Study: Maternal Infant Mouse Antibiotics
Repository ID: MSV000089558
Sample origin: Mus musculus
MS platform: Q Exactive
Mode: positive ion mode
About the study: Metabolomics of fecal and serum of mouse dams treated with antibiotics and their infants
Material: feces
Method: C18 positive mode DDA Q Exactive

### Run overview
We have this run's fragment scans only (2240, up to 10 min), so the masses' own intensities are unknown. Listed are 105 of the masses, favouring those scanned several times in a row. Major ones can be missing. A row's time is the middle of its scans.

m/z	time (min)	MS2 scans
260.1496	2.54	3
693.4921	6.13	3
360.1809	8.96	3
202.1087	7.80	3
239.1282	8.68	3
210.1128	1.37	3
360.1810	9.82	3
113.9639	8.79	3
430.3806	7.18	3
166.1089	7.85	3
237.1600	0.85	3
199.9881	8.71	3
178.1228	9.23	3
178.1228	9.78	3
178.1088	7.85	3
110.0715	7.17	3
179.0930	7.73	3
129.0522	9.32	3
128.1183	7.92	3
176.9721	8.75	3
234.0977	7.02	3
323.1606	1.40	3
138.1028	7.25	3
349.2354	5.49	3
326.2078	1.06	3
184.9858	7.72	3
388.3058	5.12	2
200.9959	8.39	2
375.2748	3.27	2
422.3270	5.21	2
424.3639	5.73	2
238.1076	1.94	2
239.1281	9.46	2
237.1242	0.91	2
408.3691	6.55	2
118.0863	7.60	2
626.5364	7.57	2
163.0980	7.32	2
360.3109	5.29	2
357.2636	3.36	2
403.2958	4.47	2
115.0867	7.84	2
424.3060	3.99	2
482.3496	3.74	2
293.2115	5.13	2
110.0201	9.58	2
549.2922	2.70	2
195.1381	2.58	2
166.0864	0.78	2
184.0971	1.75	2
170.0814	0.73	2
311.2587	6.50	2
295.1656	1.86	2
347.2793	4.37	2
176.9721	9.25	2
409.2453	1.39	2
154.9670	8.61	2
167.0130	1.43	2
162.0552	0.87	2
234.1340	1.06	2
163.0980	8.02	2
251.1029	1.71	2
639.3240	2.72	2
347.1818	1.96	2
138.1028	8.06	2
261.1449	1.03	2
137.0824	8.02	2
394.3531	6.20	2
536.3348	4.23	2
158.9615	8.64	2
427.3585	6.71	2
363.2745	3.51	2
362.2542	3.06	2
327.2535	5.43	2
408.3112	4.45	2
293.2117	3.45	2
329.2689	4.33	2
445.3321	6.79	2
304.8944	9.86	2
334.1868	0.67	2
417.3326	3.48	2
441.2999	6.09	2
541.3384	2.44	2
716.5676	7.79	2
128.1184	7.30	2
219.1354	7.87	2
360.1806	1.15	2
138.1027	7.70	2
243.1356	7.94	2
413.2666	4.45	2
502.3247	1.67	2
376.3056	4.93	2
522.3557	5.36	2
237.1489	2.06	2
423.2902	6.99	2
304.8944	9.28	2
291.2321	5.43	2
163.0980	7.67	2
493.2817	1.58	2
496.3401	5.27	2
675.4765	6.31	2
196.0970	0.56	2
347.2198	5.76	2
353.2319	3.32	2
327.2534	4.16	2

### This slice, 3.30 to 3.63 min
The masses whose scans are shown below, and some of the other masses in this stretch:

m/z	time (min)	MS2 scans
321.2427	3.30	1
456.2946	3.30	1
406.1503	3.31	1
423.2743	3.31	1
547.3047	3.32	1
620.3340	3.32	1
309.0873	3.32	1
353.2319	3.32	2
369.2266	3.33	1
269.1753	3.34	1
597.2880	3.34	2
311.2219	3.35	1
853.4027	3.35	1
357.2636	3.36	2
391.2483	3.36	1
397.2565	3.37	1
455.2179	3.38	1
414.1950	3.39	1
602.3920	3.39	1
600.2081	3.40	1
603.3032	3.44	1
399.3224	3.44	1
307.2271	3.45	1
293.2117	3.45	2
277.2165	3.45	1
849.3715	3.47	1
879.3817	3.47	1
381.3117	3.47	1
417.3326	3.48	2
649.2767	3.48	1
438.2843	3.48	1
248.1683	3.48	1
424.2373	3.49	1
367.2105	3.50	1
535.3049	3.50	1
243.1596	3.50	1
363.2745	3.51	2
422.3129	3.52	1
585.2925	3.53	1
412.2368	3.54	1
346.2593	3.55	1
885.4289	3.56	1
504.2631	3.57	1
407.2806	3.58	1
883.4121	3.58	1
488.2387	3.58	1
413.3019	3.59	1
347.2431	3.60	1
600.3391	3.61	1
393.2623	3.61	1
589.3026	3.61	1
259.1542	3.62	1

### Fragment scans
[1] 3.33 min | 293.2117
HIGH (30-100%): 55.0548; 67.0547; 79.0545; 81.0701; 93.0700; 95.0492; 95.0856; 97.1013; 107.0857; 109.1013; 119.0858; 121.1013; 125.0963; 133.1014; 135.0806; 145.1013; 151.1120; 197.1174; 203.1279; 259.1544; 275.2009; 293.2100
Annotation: Ion formula C18H29O3+; adduct and structure open.
Fragment ions:
  55.0548: C4H7+
  67.0547: C5H7+
  79.0545: C6H7+
  81.0701: C6H9+
  93.0700: C7H9+
  95.0492: C6H7O+
  95.0856: C7H11+
  97.1013: C7H13+
  107.0857: C8H11+
  109.1013: C8H13+
  119.0858: C9H11+
  125.0963: C8H13O+
  135.0806: C9H11O+
  145.1013: C11H13+
  151.1120: C10H15O+
  197.1174: C11H17O3+
  275.2009: C18H27O2+
  293.2100: precursor

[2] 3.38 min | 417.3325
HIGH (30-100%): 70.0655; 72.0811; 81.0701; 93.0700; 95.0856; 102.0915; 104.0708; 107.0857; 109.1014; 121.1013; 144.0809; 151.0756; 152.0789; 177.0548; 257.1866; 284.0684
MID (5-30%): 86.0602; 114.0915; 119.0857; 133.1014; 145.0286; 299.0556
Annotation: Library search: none. Formula: undetermined. Fragments with one fitting formula: 151.0756 C9H11O2+, 144.0809 C10H10N+, 119.0857 C9H11+, 114.0915 C6H12NO+, 109.1014 C8H13+, 107.0857 C8H11+, 104.0708 C4H10NO2+, 102.0915 C5H12NO+, 95.0856 C7H11+, 93.0700 C7H9+, 86.0602 C4H8NO+, 81.0701 C6H9+, 72.0811 C4H10N+, 70.0655 C4H8N+.

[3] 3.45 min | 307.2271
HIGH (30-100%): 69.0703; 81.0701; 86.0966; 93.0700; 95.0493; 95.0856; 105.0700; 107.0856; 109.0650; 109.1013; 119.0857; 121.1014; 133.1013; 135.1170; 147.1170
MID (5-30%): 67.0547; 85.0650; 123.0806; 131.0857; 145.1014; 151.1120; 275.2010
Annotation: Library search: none. Formula: undetermined. Losses from the precursor: CH4O to 275.2010. Fragments with one fitting formula: 151.1120 C10H15O+, 147.1170 C11H15+, 145.1014 C11H13+, 131.0857 C10H11+, 123.0806 C8H11O+, 119.0857 C9H11+, 109.1013 C8H13+, 109.0650 C7H9O+, 107.0856 C8H11+, 105.0700 C8H9+, 95.0856 C7H11+, 95.0493 C6H7O+, 93.0700 C7H9+, 86.0966 C5H12N+, 85.0650 C5H9O+, 81.0701 C6H9+, 69.0703 C5H9+, 67.0547 C5H7+.

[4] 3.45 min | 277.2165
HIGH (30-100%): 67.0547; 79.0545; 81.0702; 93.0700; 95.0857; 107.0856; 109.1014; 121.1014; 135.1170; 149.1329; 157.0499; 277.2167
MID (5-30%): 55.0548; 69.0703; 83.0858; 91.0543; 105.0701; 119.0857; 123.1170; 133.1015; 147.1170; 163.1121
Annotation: C18H28O2, seen as [M+H]+: FA 18:4. Double-bond position and branching are not determined.
Fragment ions:
  55.0548: C4H7+
  67.0547: C5H7+
  69.0703: C5H9+
  79.0545: C6H7+
  81.0702: C6H9+
  83.0858: C6H11+
  91.0543: C7H7+
  93.0700: C7H9+
  95.0857: C7H11+
  105.0701: C8H9+
  107.0856: C8H11+
  109.1014: C8H13+
  119.0857: C9H11+
  123.1170: C9H15+
  147.1170: C11H15+
  149.1329: C11H17+
  163.1121: C11H15O+
  277.2167: precursor

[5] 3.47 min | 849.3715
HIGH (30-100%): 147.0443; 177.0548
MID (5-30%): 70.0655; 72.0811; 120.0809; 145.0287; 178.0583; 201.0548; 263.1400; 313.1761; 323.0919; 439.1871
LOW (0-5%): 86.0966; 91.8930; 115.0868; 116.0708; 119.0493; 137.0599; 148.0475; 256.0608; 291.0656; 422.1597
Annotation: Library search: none. Formula: undetermined. Fragments with one fitting formula: 120.0809 C8H10N+, 72.0811 C4H10N+, 70.0655 C4H8N+.

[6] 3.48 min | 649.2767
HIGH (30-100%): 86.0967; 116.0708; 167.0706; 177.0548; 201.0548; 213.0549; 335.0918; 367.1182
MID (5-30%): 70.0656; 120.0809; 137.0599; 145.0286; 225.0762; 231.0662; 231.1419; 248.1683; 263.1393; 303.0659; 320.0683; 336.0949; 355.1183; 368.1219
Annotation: Ion C35H41N2O10+, likely [M+H]+ of C35H40N2O10; structure open.
Chance of each structure for C35H40N2O10 [M+H]+:
  COc1cc(C=CC(=O)NCCCCNC(=O)C=Cc2cc(OC)c3c(c2)C(CO)C(c2cc(OC)c(O)c(OC)c2)O3)ccc1O (in silico) 10%
  none of these 90%
Fragment ions:
  70.0656: C4H8N+
  86.0967: C5H12N+
  116.0708: C5H10NO2+
  120.0809: C8H10N+
  137.0599: C8H9O2+
  145.0286: C9H5O2+
  167.0706: C9H11O3+
  177.0548: C10H9O3+
  201.0548: C12H9O3+
  213.0549: C13H9O3+
  225.0762: C11H13O5+
  231.0662: C13H11O4+
  263.1393: C14H19N2O3+
  303.0659: C19H11O4+
  320.0683: C19H12O5+•
  335.0918: C20H15O5+
  355.1183: C20H19O6+
  367.1182: C21H19O6+

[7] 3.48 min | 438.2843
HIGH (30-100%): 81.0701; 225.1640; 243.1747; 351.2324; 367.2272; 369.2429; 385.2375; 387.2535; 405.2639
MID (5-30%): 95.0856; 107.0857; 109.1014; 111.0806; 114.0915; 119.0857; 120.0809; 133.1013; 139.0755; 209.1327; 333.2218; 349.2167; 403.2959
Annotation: Ion C24H40NO6+, likely [M+H]+ of C24H39NO6; structure open. This scan alone may not settle the call.
Fragment ions:
  81.0701: C6H9+
  95.0856: C7H11+
  107.0857: C8H11+
  109.1014: C8H13+
  111.0806: C7H11O+
  114.0915: C6H12NO+
  119.0857: C9H11+
  120.0809: C8H10N+
  139.0755: C8H11O2+
  209.1327: C16H17+
  225.1640: C17H21+
  243.1747: C17H23O+
  349.2167: C24H29O2+
  367.2272: C24H31O3+
  385.2375: C24H33O4+

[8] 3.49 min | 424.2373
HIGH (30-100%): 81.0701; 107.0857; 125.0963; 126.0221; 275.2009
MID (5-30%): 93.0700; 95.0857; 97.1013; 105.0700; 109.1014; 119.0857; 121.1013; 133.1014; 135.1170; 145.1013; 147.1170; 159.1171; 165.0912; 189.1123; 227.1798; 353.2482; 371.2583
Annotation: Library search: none. Tentative formulas, best first: C19H38NO7S+ 0.10. Fragments with one fitting formula: 165.0912 C10H13O2+, 159.1171 C12H15+, 147.1170 C11H15+, 145.1013 C11H13+, 125.0963 C8H13O+, 119.0857 C9H11+, 109.1014 C8H13+, 107.0857 C8H11+, 105.0700 C8H9+, 97.1013 C7H13+, 95.0857 C7H11+, 93.0700 C7H9+, 81.0701 C6H9+.

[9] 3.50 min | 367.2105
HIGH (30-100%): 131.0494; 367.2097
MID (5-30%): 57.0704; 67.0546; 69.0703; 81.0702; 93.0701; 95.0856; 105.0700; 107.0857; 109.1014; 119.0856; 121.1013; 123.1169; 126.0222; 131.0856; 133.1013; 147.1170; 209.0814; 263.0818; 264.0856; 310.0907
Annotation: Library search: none. Formula: undetermined. Fragments with one fitting formula: 147.1170 C11H15+, 131.0856 C10H11+, 123.1169 C9H15+, 119.0856 C9H11+, 109.1014 C8H13+, 107.0857 C8H11+, 105.0700 C8H9+, 95.0856 C7H11+, 93.0701 C7H9+, 81.0702 C6H9+, 69.0703 C5H9+, 67.0546 C5H7+, 57.0704 C4H9+.

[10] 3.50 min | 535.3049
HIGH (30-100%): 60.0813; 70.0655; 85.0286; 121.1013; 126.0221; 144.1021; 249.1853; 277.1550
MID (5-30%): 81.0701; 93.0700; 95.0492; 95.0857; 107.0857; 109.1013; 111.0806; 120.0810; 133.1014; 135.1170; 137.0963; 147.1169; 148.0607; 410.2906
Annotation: Ion C25H47N2O8S+, likely [M+H]+ of C25H46N2O8S; structure open. This scan alone may not settle the call.
Chance of each structure for C25H46N2O8S [M+H]+:
  C[N+](C)(C)CC(CC(=O)[O-])OC(=O)CCCCCCCC=CCCCCCC(=O)NCCS(=O)(=O)O (in silico) 13%
  none of these 87%
Fragment ions:
  60.0813: C3H10N+
  70.0655: C4H8N+
  81.0701: C6H9+
  85.0286: C4H5O2+
  93.0700: C7H9+
  95.0492: C6H7O+
  95.0857: C7H11+
  107.0857: C8H11+
  109.1013: C8H13+
  111.0806: C7H11O+
  120.0810: C8H10N+
  126.0221: C2H8NO3S+
  137.0963: C9H13O+
  144.1021: C7H14NO2+
  147.1169: C11H15+
  148.0607: C5H10NO4+
  249.1853: C16H25O2+
  277.1550: C15H21N2O3+
  410.2906: C23H40NO5+

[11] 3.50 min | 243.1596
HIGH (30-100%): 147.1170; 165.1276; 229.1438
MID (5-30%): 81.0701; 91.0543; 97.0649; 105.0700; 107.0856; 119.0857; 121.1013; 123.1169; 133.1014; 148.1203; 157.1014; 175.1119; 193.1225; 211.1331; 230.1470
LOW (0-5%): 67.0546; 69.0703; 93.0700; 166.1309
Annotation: A weak lead: FA 12:2;O2 methyl ester, C13H22O4, [M+H]+.
Fragment ions:
  67.0546: C5H7+
  69.0703: C5H9+
  81.0701: C6H9+
  91.0543: C7H7+
  93.0700: C7H9+
  97.0649: C6H9O+
  105.0700: C8H9+
  107.0856: C8H11+
  119.0857: C9H11+
  123.1169: C9H15+
  147.1170: C11H15+
  157.1014: C12H13+
  165.1276: C11H17O+
  175.1119: C12H15O+
  193.1225: C12H17O2+
  211.1331: C12H19O3+
  229.1438: C12H21O4+

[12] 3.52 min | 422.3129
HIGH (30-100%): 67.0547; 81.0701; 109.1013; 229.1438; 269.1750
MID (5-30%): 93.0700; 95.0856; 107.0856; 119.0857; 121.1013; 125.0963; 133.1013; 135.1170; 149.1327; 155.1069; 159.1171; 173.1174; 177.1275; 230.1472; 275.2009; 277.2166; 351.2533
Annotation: Likely the lipid MG 18:1;O3 (C21H40O7, [M+NH4]+).
Fragment ions:
  67.0547: C5H7+
  81.0701: C6H9+
  93.0700: C7H9+
  95.0856: C7H11+
  107.0856: C8H11+
  109.1013: C8H13+
  119.0857: C9H11+
  125.0963: C8H13O+
  149.1327: C11H17+
  155.1069: C9H15O2+
  159.1171: C12H15+
  173.1174: C9H17O3+
  177.1275: C12H17O+
  229.1438: C12H21O4+
  275.2009: C18H27O2+
  277.2166: C18H29O2+
  351.2533: C21H35O4+

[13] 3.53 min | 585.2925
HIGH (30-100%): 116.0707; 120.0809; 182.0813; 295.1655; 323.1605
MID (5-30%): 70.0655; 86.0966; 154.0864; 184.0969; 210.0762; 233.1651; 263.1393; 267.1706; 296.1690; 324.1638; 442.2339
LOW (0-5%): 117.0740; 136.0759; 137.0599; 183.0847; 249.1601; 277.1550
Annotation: Ion C30H41N4O8+, likely [M+H]+ of C30H40N4O8; structure open.
Fragment ions:
  70.0655: C4H8N+
  86.0966: C5H12N+
  116.0707: C5H10NO2+
  120.0809: C8H10N+
  137.0599: C8H9O2+
  154.0864: C8H12NO2+
  182.0813: C9H12NO3+
  184.0969: C9H14NO3+
  210.0762: C10H12NO4+
  233.1651: C14H21N2O+
  249.1601: C14H21N2O2+
  263.1393: C14H19N2O3+
  267.1706: C14H23N2O3+
  277.1550: C15H21N2O3+
  295.1655: C15H23N2O4+
  323.1605: C16H23N2O5+
  442.2339: C24H32N3O5+

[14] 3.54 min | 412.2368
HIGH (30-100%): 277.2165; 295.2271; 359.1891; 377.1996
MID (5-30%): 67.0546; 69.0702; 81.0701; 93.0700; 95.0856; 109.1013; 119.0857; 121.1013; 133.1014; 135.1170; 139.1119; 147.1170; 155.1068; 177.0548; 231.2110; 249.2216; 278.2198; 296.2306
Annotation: Ion C18H38NO7S+, likely [M+NH4]+ of C18H34O7S; structure open.
Fragment ions:
  67.0546: C5H7+
  69.0702: C5H9+
  81.0701: C6H9+
  93.0700: C7H9+
  95.0856: C7H11+
  109.1013: C8H13+
  119.0857: C9H11+
  139.1119: C9H15O+
  147.1170: C11H15+
  155.1068: C9H15O2+
  177.0548: C10H9O3+
  231.2110: C17H27+
  249.2216: C17H29O+
  359.1891: C18H31O5S+
  377.1996: C18H33O6S+

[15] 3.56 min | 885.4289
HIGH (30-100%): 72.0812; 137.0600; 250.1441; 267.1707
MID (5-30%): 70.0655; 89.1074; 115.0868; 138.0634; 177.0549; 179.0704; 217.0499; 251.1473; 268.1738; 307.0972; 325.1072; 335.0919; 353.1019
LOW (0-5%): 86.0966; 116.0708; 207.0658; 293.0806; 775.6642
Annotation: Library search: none. Formula: undetermined. Fragments with one fitting formula: 137.0600 C8H9O2+, 115.0868 C5H11N2O+, 89.1074 C4H13N2+, 72.0812 C4H10N+, 70.0655 C4H8N+.

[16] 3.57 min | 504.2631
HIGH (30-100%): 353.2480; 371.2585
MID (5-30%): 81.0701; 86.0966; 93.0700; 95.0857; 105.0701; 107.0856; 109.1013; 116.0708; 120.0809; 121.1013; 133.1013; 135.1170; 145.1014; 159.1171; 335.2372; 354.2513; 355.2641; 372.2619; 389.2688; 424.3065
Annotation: Ion formula C24H42NO8S+; adduct and structure open. This scan alone may not settle the call.

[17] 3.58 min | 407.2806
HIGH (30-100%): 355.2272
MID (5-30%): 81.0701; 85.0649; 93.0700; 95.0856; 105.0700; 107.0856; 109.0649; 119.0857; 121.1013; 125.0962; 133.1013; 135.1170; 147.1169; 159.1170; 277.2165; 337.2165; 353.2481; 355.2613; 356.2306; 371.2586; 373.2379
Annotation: Best ion formula, uncertain: C24H39O5+.
Fragment ions:
  81.0701: C6H9+
  85.0649: C5H9O+
  93.0700: C7H9+
  95.0856: C7H11+
  105.0700: C8H9+
  107.0856: C8H11+
  109.0649: C7H9O+
  119.0857: C9H11+
  125.0962: C8H13O+
  147.1169: C11H15+
  159.1170: C12H15+
  277.2165: C18H29O2+
  337.2165: C23H29O2+
  353.2481: C24H33O2+
  355.2272: C23H31O3+
  371.2586: C24H35O3+
  373.2379: C23H33O4+

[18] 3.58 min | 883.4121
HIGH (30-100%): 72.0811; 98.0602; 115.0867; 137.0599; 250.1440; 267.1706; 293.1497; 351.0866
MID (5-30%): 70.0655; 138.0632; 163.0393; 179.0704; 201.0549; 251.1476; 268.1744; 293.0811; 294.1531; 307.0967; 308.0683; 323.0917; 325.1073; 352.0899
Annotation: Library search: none. Formula: undetermined. Fragments with one fitting formula: 137.0599 C8H9O2+, 115.0867 C5H11N2O+, 98.0602 C5H8NO+, 72.0811 C4H10N+, 70.0655 C4H8N+.

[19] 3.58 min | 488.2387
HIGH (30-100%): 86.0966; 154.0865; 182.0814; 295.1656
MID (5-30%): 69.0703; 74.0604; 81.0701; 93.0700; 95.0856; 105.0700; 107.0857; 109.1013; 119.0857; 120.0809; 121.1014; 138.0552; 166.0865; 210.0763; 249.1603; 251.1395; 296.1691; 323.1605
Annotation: Best ion formula, uncertain: C25H34N3O7+.
Fragment ions:
  69.0703: C5H9+
  74.0604: C3H8NO+
  81.0701: C6H9+
  86.0966: C5H12N+
  93.0700: C7H9+
  95.0856: C7H11+
  105.0700: C8H9+
  107.0857: C8H11+
  109.1013: C8H13+
  119.0857: C9H11+
  120.0809: C8H10N+
  138.0552: C7H8NO2+
  154.0865: C8H12NO2+
  166.0865: C9H12NO2+
  182.0814: C9H12NO3+
  210.0763: C10H12NO4+
  249.1603: C14H21N2O2+
  251.1395: C13H19N2O3+
  295.1656: C15H23N2O4+
  323.1605: C16H23N2O5+

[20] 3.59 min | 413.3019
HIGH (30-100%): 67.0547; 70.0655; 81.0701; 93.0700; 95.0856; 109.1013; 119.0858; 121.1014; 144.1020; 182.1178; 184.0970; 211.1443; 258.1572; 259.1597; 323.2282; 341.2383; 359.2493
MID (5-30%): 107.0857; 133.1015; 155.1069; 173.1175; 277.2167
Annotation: Best ion formula, uncertain: C22H41N2O5+. This scan alone may not settle the call.
Fragment ions:
  67.0547: C5H7+
  70.0655: C4H8N+
  81.0701: C6H9+
  93.0700: C7H9+
  95.0856: C7H11+
  107.0857: C8H11+
  109.1013: C8H13+
  119.0858: C9H11+
  144.1020: C7H14NO2+
  155.1069: C9H15O2+
  173.1175: C9H17O3+
  182.1178: C10H16NO2+
  184.0970: C9H14NO3+
  211.1443: C11H19N2O2+
  277.2167: C18H29O2+

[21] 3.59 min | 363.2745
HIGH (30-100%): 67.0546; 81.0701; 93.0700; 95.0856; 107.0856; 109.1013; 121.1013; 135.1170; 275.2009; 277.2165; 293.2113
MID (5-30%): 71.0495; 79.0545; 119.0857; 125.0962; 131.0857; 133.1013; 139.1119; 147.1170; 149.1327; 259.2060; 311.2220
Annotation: Best ion formula, uncertain: C19H39O6+.
Fragment ions:
  67.0546: C5H7+
  71.0495: C4H7O+
  79.0545: C6H7+
  81.0701: C6H9+
  93.0700: C7H9+
  95.0856: C7H11+
  107.0856: C8H11+
  109.1013: C8H13+
  119.0857: C9H11+
  125.0962: C8H13O+
  131.0857: C10H11+
  139.1119: C9H15O+
  147.1170: C11H15+
  149.1327: C11H17+
  259.2060: C18H27O+
  275.2009: C18H27O2+
  277.2165: C18H29O2+
  293.2113: C18H29O3+
  311.2220: C18H31O4+

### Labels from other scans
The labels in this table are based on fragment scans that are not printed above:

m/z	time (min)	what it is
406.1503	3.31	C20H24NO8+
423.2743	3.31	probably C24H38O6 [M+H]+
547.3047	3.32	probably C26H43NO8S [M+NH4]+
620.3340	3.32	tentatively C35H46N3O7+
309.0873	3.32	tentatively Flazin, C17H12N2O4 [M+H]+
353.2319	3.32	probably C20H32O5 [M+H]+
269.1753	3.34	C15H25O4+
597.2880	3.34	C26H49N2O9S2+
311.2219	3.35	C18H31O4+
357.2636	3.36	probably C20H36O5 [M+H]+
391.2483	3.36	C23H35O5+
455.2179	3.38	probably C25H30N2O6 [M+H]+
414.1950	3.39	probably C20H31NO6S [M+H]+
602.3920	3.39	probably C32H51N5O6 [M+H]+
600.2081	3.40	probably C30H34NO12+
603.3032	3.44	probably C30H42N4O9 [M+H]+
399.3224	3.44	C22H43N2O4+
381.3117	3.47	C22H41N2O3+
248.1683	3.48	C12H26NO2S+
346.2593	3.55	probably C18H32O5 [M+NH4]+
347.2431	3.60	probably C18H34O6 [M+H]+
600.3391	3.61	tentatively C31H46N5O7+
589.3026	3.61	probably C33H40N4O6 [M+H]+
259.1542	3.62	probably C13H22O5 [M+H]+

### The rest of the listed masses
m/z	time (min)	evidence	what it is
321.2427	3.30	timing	probably [M+H-2H2O]+ of the molecule that gives 357.2636 (C20H36O5)
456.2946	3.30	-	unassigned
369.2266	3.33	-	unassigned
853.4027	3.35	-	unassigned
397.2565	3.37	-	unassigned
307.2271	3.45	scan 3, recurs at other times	unassigned (perhaps background, or a peak's tail)
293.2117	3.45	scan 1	C18H29O3+
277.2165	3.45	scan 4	putatively FA 18:4, C18H28O2 [M+H]+
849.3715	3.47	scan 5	unassigned
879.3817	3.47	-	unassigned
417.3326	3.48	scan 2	unassigned
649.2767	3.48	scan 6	probably C35H40N2O10 [M+H]+
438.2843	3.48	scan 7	probably C24H39NO6 [M+H]+
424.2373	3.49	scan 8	unassigned
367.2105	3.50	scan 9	unassigned
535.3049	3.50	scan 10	probably C25H46N2O8S [M+H]+
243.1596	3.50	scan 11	tentatively FA 12:2;O2 methyl ester, C13H22O4 [M+H]+
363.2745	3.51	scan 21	tentatively C19H39O6+
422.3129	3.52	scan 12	likely MG 18:1;O3, C21H40O7 [M+NH4]+
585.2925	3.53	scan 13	probably C30H40N4O8 [M+H]+
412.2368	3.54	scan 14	probably C18H34O7S [M+NH4]+
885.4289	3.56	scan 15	unassigned
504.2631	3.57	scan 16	probably C24H42NO8S+
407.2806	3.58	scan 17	tentatively C24H39O5+
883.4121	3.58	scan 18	unassigned
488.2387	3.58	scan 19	tentatively C25H34N3O7+
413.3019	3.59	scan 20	tentatively C22H41N2O5+
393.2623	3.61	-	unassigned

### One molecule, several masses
- At 3.36 min, 2 masses probably come from one molecule, C20H36O5: 357.2636 [M+H]+ and 321.2427 [M+H-2H2O]+.